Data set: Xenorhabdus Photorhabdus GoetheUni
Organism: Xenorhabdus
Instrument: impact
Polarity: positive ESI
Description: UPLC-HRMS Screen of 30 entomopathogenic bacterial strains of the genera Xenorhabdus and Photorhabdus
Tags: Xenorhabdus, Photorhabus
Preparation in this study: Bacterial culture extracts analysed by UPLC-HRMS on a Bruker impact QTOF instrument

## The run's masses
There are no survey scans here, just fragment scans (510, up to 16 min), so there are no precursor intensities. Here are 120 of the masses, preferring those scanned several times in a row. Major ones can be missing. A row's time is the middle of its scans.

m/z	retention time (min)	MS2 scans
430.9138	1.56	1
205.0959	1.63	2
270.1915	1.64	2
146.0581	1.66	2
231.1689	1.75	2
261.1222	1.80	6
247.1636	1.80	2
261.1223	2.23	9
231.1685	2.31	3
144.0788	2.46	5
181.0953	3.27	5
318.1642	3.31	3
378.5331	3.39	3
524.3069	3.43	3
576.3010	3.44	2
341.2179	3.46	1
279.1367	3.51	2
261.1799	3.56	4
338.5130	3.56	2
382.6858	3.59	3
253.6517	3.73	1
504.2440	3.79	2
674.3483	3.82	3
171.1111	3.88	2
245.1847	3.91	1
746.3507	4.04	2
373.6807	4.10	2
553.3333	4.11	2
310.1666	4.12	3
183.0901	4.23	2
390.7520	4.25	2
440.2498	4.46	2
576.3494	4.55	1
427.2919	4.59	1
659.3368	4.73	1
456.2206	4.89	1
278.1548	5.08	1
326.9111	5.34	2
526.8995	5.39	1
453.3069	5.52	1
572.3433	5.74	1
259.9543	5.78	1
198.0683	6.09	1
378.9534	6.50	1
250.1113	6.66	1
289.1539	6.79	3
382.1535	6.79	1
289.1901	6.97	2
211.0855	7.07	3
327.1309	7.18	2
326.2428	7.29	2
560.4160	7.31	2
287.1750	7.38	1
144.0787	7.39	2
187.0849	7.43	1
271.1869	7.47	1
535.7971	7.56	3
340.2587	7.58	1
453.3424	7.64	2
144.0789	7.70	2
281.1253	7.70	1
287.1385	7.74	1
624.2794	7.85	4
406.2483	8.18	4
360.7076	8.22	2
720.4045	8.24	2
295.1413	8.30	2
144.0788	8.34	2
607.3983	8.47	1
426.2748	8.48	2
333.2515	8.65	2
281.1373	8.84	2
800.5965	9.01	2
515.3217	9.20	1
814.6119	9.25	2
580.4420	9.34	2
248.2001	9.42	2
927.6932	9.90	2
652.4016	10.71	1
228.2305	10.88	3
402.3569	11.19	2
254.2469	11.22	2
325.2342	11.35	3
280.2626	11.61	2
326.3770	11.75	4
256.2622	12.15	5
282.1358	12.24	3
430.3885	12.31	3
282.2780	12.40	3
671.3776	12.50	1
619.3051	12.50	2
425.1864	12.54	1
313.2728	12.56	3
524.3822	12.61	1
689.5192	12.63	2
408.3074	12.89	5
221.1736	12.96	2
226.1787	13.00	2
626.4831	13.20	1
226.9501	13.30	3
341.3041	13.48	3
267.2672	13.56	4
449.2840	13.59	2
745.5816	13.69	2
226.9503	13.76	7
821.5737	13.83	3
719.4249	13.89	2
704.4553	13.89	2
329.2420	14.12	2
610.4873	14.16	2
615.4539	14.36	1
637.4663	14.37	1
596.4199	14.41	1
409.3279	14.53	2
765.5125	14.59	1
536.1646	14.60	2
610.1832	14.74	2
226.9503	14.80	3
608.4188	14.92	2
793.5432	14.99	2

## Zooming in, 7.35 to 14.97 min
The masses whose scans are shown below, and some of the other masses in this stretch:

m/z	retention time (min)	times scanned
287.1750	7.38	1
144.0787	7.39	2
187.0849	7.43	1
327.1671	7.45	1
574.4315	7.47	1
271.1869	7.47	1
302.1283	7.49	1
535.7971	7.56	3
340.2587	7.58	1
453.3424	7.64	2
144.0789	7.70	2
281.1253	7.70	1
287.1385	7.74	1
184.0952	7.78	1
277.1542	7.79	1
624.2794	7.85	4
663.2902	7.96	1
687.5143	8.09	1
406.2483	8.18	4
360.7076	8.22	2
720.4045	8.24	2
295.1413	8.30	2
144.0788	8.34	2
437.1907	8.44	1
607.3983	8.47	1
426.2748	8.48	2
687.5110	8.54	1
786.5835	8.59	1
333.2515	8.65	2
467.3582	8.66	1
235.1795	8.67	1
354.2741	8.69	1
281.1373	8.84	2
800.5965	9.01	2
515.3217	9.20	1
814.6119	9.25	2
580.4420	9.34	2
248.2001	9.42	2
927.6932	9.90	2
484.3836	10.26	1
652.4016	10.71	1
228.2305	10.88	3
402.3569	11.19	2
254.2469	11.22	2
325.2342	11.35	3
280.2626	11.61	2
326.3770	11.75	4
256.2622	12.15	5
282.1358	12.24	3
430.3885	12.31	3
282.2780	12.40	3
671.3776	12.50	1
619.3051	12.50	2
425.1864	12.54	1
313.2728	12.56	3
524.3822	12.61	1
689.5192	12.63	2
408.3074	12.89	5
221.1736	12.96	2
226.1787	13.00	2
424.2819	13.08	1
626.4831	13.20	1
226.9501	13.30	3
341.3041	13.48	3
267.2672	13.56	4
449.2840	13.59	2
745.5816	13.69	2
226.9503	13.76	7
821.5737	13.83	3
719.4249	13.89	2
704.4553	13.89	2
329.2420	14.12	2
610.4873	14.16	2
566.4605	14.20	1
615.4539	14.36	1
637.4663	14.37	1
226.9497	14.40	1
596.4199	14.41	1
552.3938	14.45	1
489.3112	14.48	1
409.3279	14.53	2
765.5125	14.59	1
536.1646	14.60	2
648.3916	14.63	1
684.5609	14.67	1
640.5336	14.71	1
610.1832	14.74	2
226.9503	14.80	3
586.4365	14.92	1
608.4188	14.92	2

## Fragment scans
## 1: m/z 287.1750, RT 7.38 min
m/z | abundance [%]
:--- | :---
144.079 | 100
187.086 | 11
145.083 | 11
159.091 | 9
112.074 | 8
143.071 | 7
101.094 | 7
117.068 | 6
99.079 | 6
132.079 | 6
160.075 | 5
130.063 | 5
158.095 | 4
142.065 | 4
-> Likely formula C17H22N2O2 ([M+H]+, ion C17H23N2O2+). (p = 0.97). Class: Indoles and derivatives.
Peaks: 99.079 C6H11O+ | 101.094 C6H13O+ | 112.074 C6H10NO+ | 117.068 C9H9+ | 130.063 C9H8N+ | 132.079 C9H10N+ | 144.079 C10H10N+ | 159.091 C10H11N2+ | 160.075 C10H10NO+ | 187.086 C11H11N2O+
Structure candidates for C17H22N2O2 [M+H]+, most likely first: COC(C)(C(=O)NCCc1c[nH]c2ccccc12)C1CC1 (in silico): 0.12 | something else: 0.88

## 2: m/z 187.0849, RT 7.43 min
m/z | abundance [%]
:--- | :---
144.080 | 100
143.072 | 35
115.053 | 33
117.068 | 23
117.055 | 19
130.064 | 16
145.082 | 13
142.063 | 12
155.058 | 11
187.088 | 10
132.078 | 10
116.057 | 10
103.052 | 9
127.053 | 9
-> Likely formula C11H10N2O ([M+H]+, ion C11H11N2O+). (p = 0.91).
Peaks: 103.052 C8H7+ | 115.053 C9H7+ | 117.068 C9H9+ | 127.053 C10H7+ | 130.064 C9H8N+ | 132.078 C9H10N+ | 142.063 C10H8N+ | 144.080 C10H10N+ | 155.058 C10H7N2+
Structure candidates for C11H10N2O [M+H]+, most likely first: 3-(2-isocyanatoethyl)-1H-indole, O=C=NCCc1c[nH]c2ccccc12: 0.11 | something else: 0.89

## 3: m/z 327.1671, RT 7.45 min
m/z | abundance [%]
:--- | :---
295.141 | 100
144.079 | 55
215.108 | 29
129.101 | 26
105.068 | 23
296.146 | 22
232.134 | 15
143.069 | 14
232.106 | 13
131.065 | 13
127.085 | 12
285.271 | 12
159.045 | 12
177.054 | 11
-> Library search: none. No formula scored well. Precursor loses CH4O to 295.141.

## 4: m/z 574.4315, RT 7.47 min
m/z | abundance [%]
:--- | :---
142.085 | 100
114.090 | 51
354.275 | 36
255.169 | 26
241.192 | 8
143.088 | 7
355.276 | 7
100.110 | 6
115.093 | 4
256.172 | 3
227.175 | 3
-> Tentatively Rhabdopeptide 1, CNC(CC(C)C)C(=O)N(C)C(C(=O)NC(C(=O)N(C)C(C(=O)NCCc1ccccc1)C(C)C)C(C)C)C(C)C or a related isomer (C32H55N5O4, [M+H]+). (p = 0.51). Class: Carboxylic acids and derivatives.
Peaks: 100.110 C6H14N+ | 114.090 C6H12NO+ | 142.085 C7H12NO2+ | 241.192 C18H25+
Structure candidates for C32H55N5O4 [M+H]+, most likely first: Rhabdopeptide 1, CNC(CC(C)C)C(=O)N(C)C(C(=O)NC(C(=O)N(C)C(C(=O)NCCc1ccccc1)C(C)C)C(C)C)C(C)C: 0.28 | CNC(CC(C)C)C(=O)N(C)C(C(=O)N(C)C(C(=O)NC(C(=O)NCCc1ccccc1)C(C)C)C(C)C)C(C)C (in silico): 0.06 | something else: 0.66

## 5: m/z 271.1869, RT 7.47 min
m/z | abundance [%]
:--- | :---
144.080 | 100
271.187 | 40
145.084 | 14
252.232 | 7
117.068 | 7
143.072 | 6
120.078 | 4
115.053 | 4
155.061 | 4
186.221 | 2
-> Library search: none. No formula scored well.

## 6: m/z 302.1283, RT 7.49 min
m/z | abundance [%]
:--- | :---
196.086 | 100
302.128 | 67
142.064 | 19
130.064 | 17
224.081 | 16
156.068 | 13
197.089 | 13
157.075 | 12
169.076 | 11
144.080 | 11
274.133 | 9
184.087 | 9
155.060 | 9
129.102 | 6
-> Composition C19H16N3O+; not identified further. (p = 0.94).
Peaks: 130.064 C9H8N+ | 142.064 C10H8N+ | 144.080 C10H10N+ | 155.060 C10H7N2+ | 157.075 C10H9N2+ | 169.076 C11H9N2+ | 196.086 C12H10N3+ | 224.081 C13H10N3O+ | 274.133 C18H16N3+ | 302.128 C19H16N3O+ (precursor)

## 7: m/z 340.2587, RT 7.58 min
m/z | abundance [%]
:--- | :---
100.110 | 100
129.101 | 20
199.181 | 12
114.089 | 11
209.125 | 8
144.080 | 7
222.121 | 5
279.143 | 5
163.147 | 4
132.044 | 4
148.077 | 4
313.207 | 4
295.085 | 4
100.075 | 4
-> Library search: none. Formula candidates: C18H34N3O3+ 0.25; C23H34NO+ 0.14. Low-mass fragments fit 100.110 C6H14N+.

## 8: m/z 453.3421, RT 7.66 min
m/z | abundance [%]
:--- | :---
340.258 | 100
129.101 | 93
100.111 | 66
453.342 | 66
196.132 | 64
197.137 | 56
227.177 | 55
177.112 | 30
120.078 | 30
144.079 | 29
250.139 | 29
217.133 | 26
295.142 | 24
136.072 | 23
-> The ion at 227.177 would be the monomer if this is a proton-bound dimer. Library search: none. No formula scored well. Low-mass fragments fit 100.111 C6H14N+.

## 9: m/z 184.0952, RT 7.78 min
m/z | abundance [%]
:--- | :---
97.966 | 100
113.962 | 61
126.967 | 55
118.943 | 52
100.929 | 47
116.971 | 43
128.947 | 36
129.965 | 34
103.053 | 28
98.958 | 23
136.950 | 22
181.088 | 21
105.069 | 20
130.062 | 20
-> Ion formula probably C9H14NO3+. Much of the strong signal is not assigned to this ion.

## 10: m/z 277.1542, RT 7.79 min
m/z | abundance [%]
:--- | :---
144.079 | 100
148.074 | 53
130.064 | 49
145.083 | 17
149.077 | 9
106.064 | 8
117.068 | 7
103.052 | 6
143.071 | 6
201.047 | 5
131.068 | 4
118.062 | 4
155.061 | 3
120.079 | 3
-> Ion formula probably C15H21N2O3+. (p = 0.60).
Peaks: 103.052 C8H7+ | 106.064 C7H8N+ | 117.068 C9H9+ | 130.064 C9H8N+ | 143.071 C7H11O3+ | 144.079 C10H10N+ | 148.074 C9H10NO+

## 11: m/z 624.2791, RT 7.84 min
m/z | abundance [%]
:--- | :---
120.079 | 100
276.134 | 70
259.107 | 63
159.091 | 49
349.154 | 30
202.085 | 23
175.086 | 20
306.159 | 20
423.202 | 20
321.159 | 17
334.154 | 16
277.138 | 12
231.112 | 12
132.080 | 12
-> Tentatively CC1OC(=O)CCNC(=O)C(Cc2c[nH]c3ccccc23)NC(=O)C(Cc2ccccc2)NC(=O)C1NC(=O)Cc1ccccc1 or a related isomer (C35H37N5O6, [M+H]+). (p = 0.52).
Peaks: 120.079 C8H10N+ | 132.080 C9H10N+ | 159.091 C10H11N2+ | 175.086 C10H11N2O+ | 202.085 C12H12NO2+ | 306.159 C19H20N3O+
Structure candidates for C35H37N5O6 [M+H]+, most likely first: CC1OC(=O)CCNC(=O)C(Cc2c[nH]c3ccccc23)NC(=O)C(Cc2ccccc2)NC(=O)C1NC(=O)Cc1ccccc1: 0.38 | CC1OC(=O)CCNC(=O)C(Cc2ccccc2)NC(=O)C(Cc2c[nH]c3ccccc23)NC(=O)C1NC(=O)Cc1ccccc1: 0.07 | something else: 0.55

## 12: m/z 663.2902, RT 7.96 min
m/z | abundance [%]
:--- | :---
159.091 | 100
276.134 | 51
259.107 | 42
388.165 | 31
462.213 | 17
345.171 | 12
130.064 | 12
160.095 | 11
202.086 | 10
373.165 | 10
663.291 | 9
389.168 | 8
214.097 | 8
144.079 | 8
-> [M+H]+, C37H38N6O6, CC1OC(=O)CCNC(=O)C(Cc2c[nH]c3ccccc23)NC(=O)C(Cc2c[nH]c3ccccc23)NC(=O)C1NC(=O)Cc1ccccc1, Xenematide A [level 2]. Class: Organic acids and derivatives / Peptidomimetics.
Peaks: 130.064 C9H8N+ indolylmethyl (quinolinium) | 144.079 C10H10N+ | 159.091 C10H11N2+ tryptophan immonium | 202.086 C12H12NO2+ | 663.291 C37H39N6O6+ (precursor)

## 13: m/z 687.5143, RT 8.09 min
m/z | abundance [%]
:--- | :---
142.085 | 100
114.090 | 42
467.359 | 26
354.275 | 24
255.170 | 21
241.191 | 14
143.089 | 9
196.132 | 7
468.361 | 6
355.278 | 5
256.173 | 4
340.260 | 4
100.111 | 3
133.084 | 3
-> Ion formula probably C38H67N6O5+. (p = 0.69).
Peaks: 114.090 C6H12NO+ | 142.085 C7H12NO2+ | 196.132 C11H18NO2+

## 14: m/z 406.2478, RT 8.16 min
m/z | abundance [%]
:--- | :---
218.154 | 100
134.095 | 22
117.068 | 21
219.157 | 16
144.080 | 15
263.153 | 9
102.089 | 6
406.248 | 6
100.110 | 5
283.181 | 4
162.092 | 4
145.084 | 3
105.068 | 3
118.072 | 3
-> Likely formula C25H31N3O2 ([M+H]+, ion C25H32N3O2+). (p = 0.82).
Peaks: 100.110 C6H14N+ | 102.089 C5H12NO+ | 117.068 C9H9+ | 134.095 C9H12N+ | 144.080 C10H10N+ | 218.154 C14H20NO+ | 263.153 C18H19N2+ | 406.248 C25H32N3O2+ (precursor)

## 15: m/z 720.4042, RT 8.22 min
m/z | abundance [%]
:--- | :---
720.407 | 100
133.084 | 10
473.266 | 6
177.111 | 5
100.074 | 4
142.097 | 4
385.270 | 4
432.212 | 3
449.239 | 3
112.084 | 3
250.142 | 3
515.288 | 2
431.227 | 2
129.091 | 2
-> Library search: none. Formula candidates: C37H58N3O11+ 0.18.

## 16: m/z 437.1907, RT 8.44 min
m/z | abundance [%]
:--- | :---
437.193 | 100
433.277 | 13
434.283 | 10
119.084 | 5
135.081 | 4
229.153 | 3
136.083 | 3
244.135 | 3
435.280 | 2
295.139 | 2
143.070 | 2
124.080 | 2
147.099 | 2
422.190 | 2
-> Ion formula probably C24H30NaO6+. This ion alone may not settle the call.

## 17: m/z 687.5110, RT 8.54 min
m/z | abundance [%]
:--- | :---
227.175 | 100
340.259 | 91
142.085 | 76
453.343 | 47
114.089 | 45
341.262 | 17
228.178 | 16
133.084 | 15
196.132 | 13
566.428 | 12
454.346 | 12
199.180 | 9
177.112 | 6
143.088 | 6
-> Tentatively CNC(C(=O)N(C)C(C(=O)N(C)C(C(=O)N(C)C(C(=O)N(C)C(C(=O)NCCc1ccccc1)C(C)C)C(C)C)C(C)C)C(C)C)C(C)C or a related isomer (C38H66N6O5, [M+H]+). (p = 0.52). Class: Carboxylic acids and derivatives.
Peaks: 114.089 C6H12NO+ | 142.085 C7H12NO2+ | 196.132 C11H18NO2+ | 199.180 C11H23N2O+
Structure candidates for C38H66N6O5 [M+H]+, most likely first: CNC(C(=O)N(C)C(C(=O)N(C)C(C(=O)N(C)C(C(=O)N(C)C(C(=O)NCCc1ccccc1)C(C)C)C(C)C)C(C)C)C(C)C)C(C)C: 0.35 | CNC(CC(C)C)C(=O)NC(C(=O)N(C)C(C(=O)N(C)C(C(=O)N(C)C(C(=O)NCCc1ccccc1)C(C)C)C(C)C)C(C)C)C(C)C: 0.04 | something else: 0.61

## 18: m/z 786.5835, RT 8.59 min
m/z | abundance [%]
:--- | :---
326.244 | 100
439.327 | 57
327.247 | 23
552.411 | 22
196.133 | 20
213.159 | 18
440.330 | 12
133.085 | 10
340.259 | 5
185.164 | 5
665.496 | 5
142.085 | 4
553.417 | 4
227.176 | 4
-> Tentatively CNC(C(=O)NC(C(=O)N(C)C(C(=O)N(C)C(C(=O)N(C)C(C(=O)N(C)C(C(=O)NCCc1ccccc1)C(C)C)C(C)C)C(C)C)C(C)C)C(C)C)C(C)C or a related isomer (C43H75N7O6, [M+H]+). (p = 0.51). Class: Carboxylic acids and derivatives.
Peaks: 142.085 C7H12NO2+ | 185.164 C10H21N2O+ | 196.133 C11H18NO2+ | 213.159 C11H21N2O2+
Structure candidates for C43H75N7O6 [M+H]+, most likely first: CNC(C(=O)NC(C(=O)N(C)C(C(=O)N(C)C(C(=O)N(C)C(C(=O)N(C)C(C(=O)NCCc1ccccc1)C(C)C)C(C)C)C(C)C)C(C)C)C(C)C)C(C)C: 0.33 | CC(C)C(N)C(=O)N(C)C(C(=O)N(C)C(C(=O)N(C)C(C(=O)N(C)C(C(=O)N(C)C(C(=O)NCCc1ccccc1)C(C)C)C(C)C)C(C)C)C(C)C)C(C)C (in silico): 0.04 | something else: 0.63

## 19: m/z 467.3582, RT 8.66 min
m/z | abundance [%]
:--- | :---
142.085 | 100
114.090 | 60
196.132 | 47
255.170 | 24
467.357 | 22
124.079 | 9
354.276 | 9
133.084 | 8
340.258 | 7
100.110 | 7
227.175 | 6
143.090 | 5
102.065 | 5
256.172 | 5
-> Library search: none. Formula candidates: C25H47N4O4+ 0.13. Low-mass fragments fit 100.110 C6H14N+.

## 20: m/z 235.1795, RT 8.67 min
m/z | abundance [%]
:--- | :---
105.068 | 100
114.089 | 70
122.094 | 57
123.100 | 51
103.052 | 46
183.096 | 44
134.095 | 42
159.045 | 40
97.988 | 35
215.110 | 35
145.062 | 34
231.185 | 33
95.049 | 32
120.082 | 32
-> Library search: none. Formula candidates: C14H23N2O+ 0.26.

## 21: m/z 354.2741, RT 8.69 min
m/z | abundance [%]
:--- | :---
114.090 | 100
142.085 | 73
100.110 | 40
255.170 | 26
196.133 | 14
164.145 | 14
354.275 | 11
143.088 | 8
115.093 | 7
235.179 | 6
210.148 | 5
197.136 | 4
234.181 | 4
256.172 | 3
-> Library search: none. Formula candidates: C19H36N3O3+ 0.35. Low-mass fragments fit 100.110 C6H14N+.

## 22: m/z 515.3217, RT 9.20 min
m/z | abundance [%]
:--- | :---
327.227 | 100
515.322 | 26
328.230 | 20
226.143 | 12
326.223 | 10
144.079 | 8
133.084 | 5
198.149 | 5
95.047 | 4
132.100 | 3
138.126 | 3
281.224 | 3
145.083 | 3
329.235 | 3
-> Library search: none. Formula candidates: C26H48N2O6P+ 0.09.

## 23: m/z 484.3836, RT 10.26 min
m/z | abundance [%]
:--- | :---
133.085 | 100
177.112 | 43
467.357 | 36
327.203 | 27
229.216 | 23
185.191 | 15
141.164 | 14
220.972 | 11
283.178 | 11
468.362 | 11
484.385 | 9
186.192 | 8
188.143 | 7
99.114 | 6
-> Composition C24H54NO8+; not identified further. (p = 1.00). Class: Organooxygen compounds.
Peaks: 99.114 C7H15+ | 133.085 C6H13O3+ | 141.164 C10H21+ | 188.143 C13H18N+ | 229.216 C14H29O2+ | 467.357 C24H51O8+ | 484.385 C24H54NO8+ (precursor)

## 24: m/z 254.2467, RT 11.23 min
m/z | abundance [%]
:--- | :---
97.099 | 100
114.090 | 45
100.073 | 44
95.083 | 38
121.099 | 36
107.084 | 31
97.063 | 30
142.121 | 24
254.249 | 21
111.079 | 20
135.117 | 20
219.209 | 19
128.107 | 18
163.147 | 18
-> Composition C16H32NO+; not identified further. (p = 1.00).
Peaks: 95.083 C7H11+ | 97.063 C6H9O+ | 97.099 C7H13+ | 100.073 C5H10NO+ | 107.084 C8H11+ | 111.079 C7H11O+ | 114.090 C6H12NO+ | 121.099 C9H13+ | 128.107 C7H14NO+ | 135.117 C10H15+ | 142.121 C8H16NO+ | 219.209 C16H27+

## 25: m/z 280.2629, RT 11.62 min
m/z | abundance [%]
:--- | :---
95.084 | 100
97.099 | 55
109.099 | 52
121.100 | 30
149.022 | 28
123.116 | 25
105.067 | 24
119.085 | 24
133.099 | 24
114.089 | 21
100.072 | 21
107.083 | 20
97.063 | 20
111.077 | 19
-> Ion formula probably C18H34NO+. (p = 0.84).
Peaks: 95.084 C7H11+ | 97.063 C6H9O+ | 97.099 C7H13+ | 105.067 C8H9+ | 107.083 C8H11+ | 109.099 C8H13+ | 114.089 C6H12NO+ | 119.085 C9H11+ | 121.100 C9H13+ | 123.116 C9H15+ | 133.099 C10H13+

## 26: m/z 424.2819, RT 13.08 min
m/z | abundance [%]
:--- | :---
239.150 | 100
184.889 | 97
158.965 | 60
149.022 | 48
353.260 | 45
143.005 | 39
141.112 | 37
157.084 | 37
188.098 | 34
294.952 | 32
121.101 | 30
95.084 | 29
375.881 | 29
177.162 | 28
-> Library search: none. No formula scored well. Low-mass fragments fit 121.101 C9H13+.

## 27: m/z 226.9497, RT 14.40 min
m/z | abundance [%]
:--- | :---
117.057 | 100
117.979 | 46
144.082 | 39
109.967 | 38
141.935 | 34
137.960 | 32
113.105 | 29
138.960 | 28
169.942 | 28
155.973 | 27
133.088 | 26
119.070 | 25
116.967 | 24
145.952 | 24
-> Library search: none. No formula scored well.

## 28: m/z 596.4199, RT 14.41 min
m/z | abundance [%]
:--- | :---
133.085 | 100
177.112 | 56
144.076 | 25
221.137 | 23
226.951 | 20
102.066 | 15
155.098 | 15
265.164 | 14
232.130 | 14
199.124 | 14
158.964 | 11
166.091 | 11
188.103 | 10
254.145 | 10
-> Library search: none. No formula scored well.

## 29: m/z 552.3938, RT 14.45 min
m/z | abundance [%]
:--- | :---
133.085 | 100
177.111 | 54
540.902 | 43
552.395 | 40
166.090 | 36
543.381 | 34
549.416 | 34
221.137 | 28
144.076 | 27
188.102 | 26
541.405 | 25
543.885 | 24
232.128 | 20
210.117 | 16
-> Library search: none. No formula scored well.

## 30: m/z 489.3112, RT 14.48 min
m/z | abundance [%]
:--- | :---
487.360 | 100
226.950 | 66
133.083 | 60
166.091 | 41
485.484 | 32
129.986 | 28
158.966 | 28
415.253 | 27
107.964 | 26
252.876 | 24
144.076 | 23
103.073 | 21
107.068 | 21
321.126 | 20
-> Ion formula probably C29H46O4P+. This scan alone may not settle the call. Much of the strong signal is not assigned to this ion.

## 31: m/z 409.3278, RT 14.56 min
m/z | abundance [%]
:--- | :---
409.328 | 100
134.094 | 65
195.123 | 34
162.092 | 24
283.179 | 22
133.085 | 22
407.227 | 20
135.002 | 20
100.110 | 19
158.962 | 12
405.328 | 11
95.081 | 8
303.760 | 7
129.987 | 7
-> Ion formula probably C23H46NaO4+. This ion alone may not settle the call.

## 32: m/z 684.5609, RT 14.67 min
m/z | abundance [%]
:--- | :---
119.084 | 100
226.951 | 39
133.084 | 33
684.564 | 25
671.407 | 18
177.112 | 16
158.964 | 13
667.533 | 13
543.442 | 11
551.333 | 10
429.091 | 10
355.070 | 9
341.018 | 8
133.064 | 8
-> Likely formula C36H74O10 ([M+NH4]+, ion C36H78NO10+). (p = 0.91). Class: Organooxygen compounds.
Peaks: 119.084 C9H11+ | 133.064 C9H9O+ | 667.533 C36H75O10+
Structure candidates for C36H74O10 [M+NH4]+, most likely first: CCCCCCCCCCCCCCCCCCOCCOCCOCCOCCOCCOCCOCCOCCOCCO: 0.26 | CCCCCCCCCCCCCCCCOCC(C)OCC(C)OCCOCCOCCOCCOCCOCCOCCO: 0.11 | something else: 0.63

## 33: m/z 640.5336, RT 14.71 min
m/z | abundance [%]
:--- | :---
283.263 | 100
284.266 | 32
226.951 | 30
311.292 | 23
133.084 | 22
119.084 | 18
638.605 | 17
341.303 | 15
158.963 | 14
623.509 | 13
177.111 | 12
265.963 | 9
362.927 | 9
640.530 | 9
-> Tentatively CCCCCCCCCCCCCCCCCCOCCOCCOCCOCCOCCOCCOCCOCCO or a related isomer (C34H70O9, [M+NH4]+). (p = 0.50). Class: Organooxygen compounds. This scan alone may not settle the call.
Peaks: 119.084 C9H11+ | 283.263 C18H35O2+ | 311.292 C20H39O2+ | 341.303 C21H41O3+ | 623.509 C34H71O9+ | 640.530 C34H74NO9+ (precursor)
Structure candidates for C34H70O9 [M+NH4]+, most likely first: CCCCCCCCCCCCCCCCCCOCCOCCOCCOCCOCCOCCOCCOCCO: 0.31 | something else: 0.69

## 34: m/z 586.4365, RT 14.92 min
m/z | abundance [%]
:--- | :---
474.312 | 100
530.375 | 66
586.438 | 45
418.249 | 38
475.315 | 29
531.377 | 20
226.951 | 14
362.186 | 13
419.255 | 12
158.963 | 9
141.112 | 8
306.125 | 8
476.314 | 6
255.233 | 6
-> Likely formula C36H60NO3P ([M+H]+, ion C36H61NO3P+). (p = 0.80). Class: Benzene and substituted derivatives.
Peaks: 362.186 C20H29NO3P+ | 418.249 C24H37NO3P+ | 474.312 C28H45NO3P+ | 530.375 C32H53NO3P+ | 586.438 C36H61NO3P+ (precursor)
Structure candidates for C36H60NO3P [M+H]+, most likely first: CCCCN(CCCC)P(=O)(Oc1ccc(C(C)(C)C)cc1C(C)(C)C)Oc1ccc(C(C)(C)C)cc1C(C)(C)C (in silico): 0.11 | CC(C)(C)c1cc(C(C)(C)C)c(OP(N)(=O)Oc2c(C(C)(C)C)cc(C(C)(C)C)cc2C(C)(C)C)c(C(C)(C)C)c1 (in silico): 0.03 | something else: 0.86

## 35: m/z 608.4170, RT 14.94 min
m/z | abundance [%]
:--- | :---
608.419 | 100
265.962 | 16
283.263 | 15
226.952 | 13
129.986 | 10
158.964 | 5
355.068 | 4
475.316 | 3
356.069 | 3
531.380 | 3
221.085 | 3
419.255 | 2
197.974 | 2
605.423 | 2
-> Comes out with scan 34, and together they fit one molecule, C36H60NO3P, as [M+H]+ there and [M+Na]+ here. So this ion is probably C36H60NNaO3P+.

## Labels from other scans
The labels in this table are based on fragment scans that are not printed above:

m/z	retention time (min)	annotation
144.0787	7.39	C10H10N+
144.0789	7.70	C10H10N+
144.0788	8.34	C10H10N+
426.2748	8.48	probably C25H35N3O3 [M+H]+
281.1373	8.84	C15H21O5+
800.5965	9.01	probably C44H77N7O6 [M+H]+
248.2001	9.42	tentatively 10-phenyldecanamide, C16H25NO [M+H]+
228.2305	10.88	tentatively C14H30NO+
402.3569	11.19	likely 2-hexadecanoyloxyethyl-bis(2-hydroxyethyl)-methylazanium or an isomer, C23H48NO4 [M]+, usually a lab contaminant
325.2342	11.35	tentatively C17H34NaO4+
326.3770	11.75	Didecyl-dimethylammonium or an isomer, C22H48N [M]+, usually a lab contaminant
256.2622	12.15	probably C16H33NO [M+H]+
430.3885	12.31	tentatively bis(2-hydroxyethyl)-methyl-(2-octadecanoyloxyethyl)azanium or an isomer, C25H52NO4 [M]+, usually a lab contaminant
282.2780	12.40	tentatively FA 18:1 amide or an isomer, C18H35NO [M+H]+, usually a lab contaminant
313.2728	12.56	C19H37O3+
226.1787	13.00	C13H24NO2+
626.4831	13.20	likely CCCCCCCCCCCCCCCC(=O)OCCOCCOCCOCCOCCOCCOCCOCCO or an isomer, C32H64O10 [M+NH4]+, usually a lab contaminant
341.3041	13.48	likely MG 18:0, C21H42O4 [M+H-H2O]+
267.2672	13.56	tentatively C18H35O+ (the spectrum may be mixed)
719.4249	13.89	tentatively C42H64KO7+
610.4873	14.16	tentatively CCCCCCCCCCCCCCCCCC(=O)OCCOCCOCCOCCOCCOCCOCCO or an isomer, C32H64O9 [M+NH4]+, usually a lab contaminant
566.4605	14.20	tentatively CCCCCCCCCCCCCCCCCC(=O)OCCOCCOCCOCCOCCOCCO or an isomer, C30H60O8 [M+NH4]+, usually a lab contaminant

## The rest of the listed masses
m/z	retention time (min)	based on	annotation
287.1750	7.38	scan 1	probably C17H22N2O2 [M+H]+
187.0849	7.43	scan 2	probably C11H10N2O [M+H]+
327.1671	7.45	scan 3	no label
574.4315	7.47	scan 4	tentatively Rhabdopeptide 1 or an isomer, C32H55N5O4 [M+H]+
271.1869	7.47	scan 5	no label
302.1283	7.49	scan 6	C19H16N3O+
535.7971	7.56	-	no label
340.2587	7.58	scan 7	no label
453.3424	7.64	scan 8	no label
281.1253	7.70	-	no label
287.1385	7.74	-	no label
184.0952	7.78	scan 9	tentatively C9H14NO3+ (the spectrum may be mixed)
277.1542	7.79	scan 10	tentatively C15H21N2O3+
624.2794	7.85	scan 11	tentatively CC1OC(=O)CCNC(=O)C(Cc2c[nH]c3ccccc23)NC(=O)C(Cc2ccccc2)NC(=O)C1NC(=O)Cc1ccccc1 or an isomer, C35H37N5O6 [M+H]+
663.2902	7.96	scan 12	putatively Xenematide A, C37H38N6O6 [M+H]+
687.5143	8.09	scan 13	tentatively C38H67N6O5+
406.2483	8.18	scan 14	probably C25H31N3O2 [M+H]+
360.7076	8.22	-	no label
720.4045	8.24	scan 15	no label
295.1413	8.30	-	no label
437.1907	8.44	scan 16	tentatively C24H30NaO6+
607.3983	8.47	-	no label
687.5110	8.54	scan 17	tentatively CNC(C(=O)N(C)C(C(=O)N(C)C(C(=O)N(C)C(C(=O)N(C)C(C(=O)NCCc1ccccc1)C(C)C)C(C)C)C(C)C)C(C)C)C(C)C or an isomer, C38H66N6O5 [M+H]+
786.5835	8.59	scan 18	tentatively CNC(C(=O)NC(C(=O)N(C)C(C(=O)N(C)C(C(=O)N(C)C(C(=O)N(C)C(C(=O)NCCc1ccccc1)C(C)C)C(C)C)C(C)C)C(C)C)C(C)C)C(C)C or an isomer, C43H75N7O6 [M+H]+
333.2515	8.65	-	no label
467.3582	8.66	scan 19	no label
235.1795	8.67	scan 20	no label
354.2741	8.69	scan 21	no label
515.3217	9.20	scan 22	no label
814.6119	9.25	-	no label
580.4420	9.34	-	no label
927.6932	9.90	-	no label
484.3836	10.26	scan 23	C24H54NO8+
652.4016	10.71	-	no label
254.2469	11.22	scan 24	C16H32NO+
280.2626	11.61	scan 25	tentatively C18H34NO+
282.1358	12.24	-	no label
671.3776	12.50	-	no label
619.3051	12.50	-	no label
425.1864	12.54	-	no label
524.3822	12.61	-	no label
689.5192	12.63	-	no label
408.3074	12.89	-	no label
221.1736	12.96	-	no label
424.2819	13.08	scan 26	no label
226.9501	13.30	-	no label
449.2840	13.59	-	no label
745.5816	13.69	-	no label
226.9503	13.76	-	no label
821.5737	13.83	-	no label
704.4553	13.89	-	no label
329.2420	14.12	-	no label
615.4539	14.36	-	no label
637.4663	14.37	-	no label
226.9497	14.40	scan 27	no label
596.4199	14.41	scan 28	no label
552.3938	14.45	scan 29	no label
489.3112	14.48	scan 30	tentatively C29H46O4P+ (the spectrum may be mixed)
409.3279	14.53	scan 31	tentatively C23H46NaO4+
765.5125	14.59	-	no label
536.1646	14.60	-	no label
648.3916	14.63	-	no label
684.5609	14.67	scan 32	probably C36H74O10 [M+NH4]+
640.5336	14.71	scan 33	tentatively CCCCCCCCCCCCCCCCCCOCCOCCOCCOCCOCCOCCOCCOCCO or an isomer, C34H70O9 [M+NH4]+, usually a lab contaminant
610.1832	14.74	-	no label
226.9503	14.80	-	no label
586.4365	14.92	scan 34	probably C36H60NO3P [M+H]+
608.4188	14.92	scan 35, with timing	probably [M+Na]+ of the molecule that gives 586.4365 (C36H60NO3P)

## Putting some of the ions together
- At 14.92 min, 2 masses probably come from one molecule, C36H60NO3P: 586.4365 [M+H]+ and 608.4188 [M+Na]+.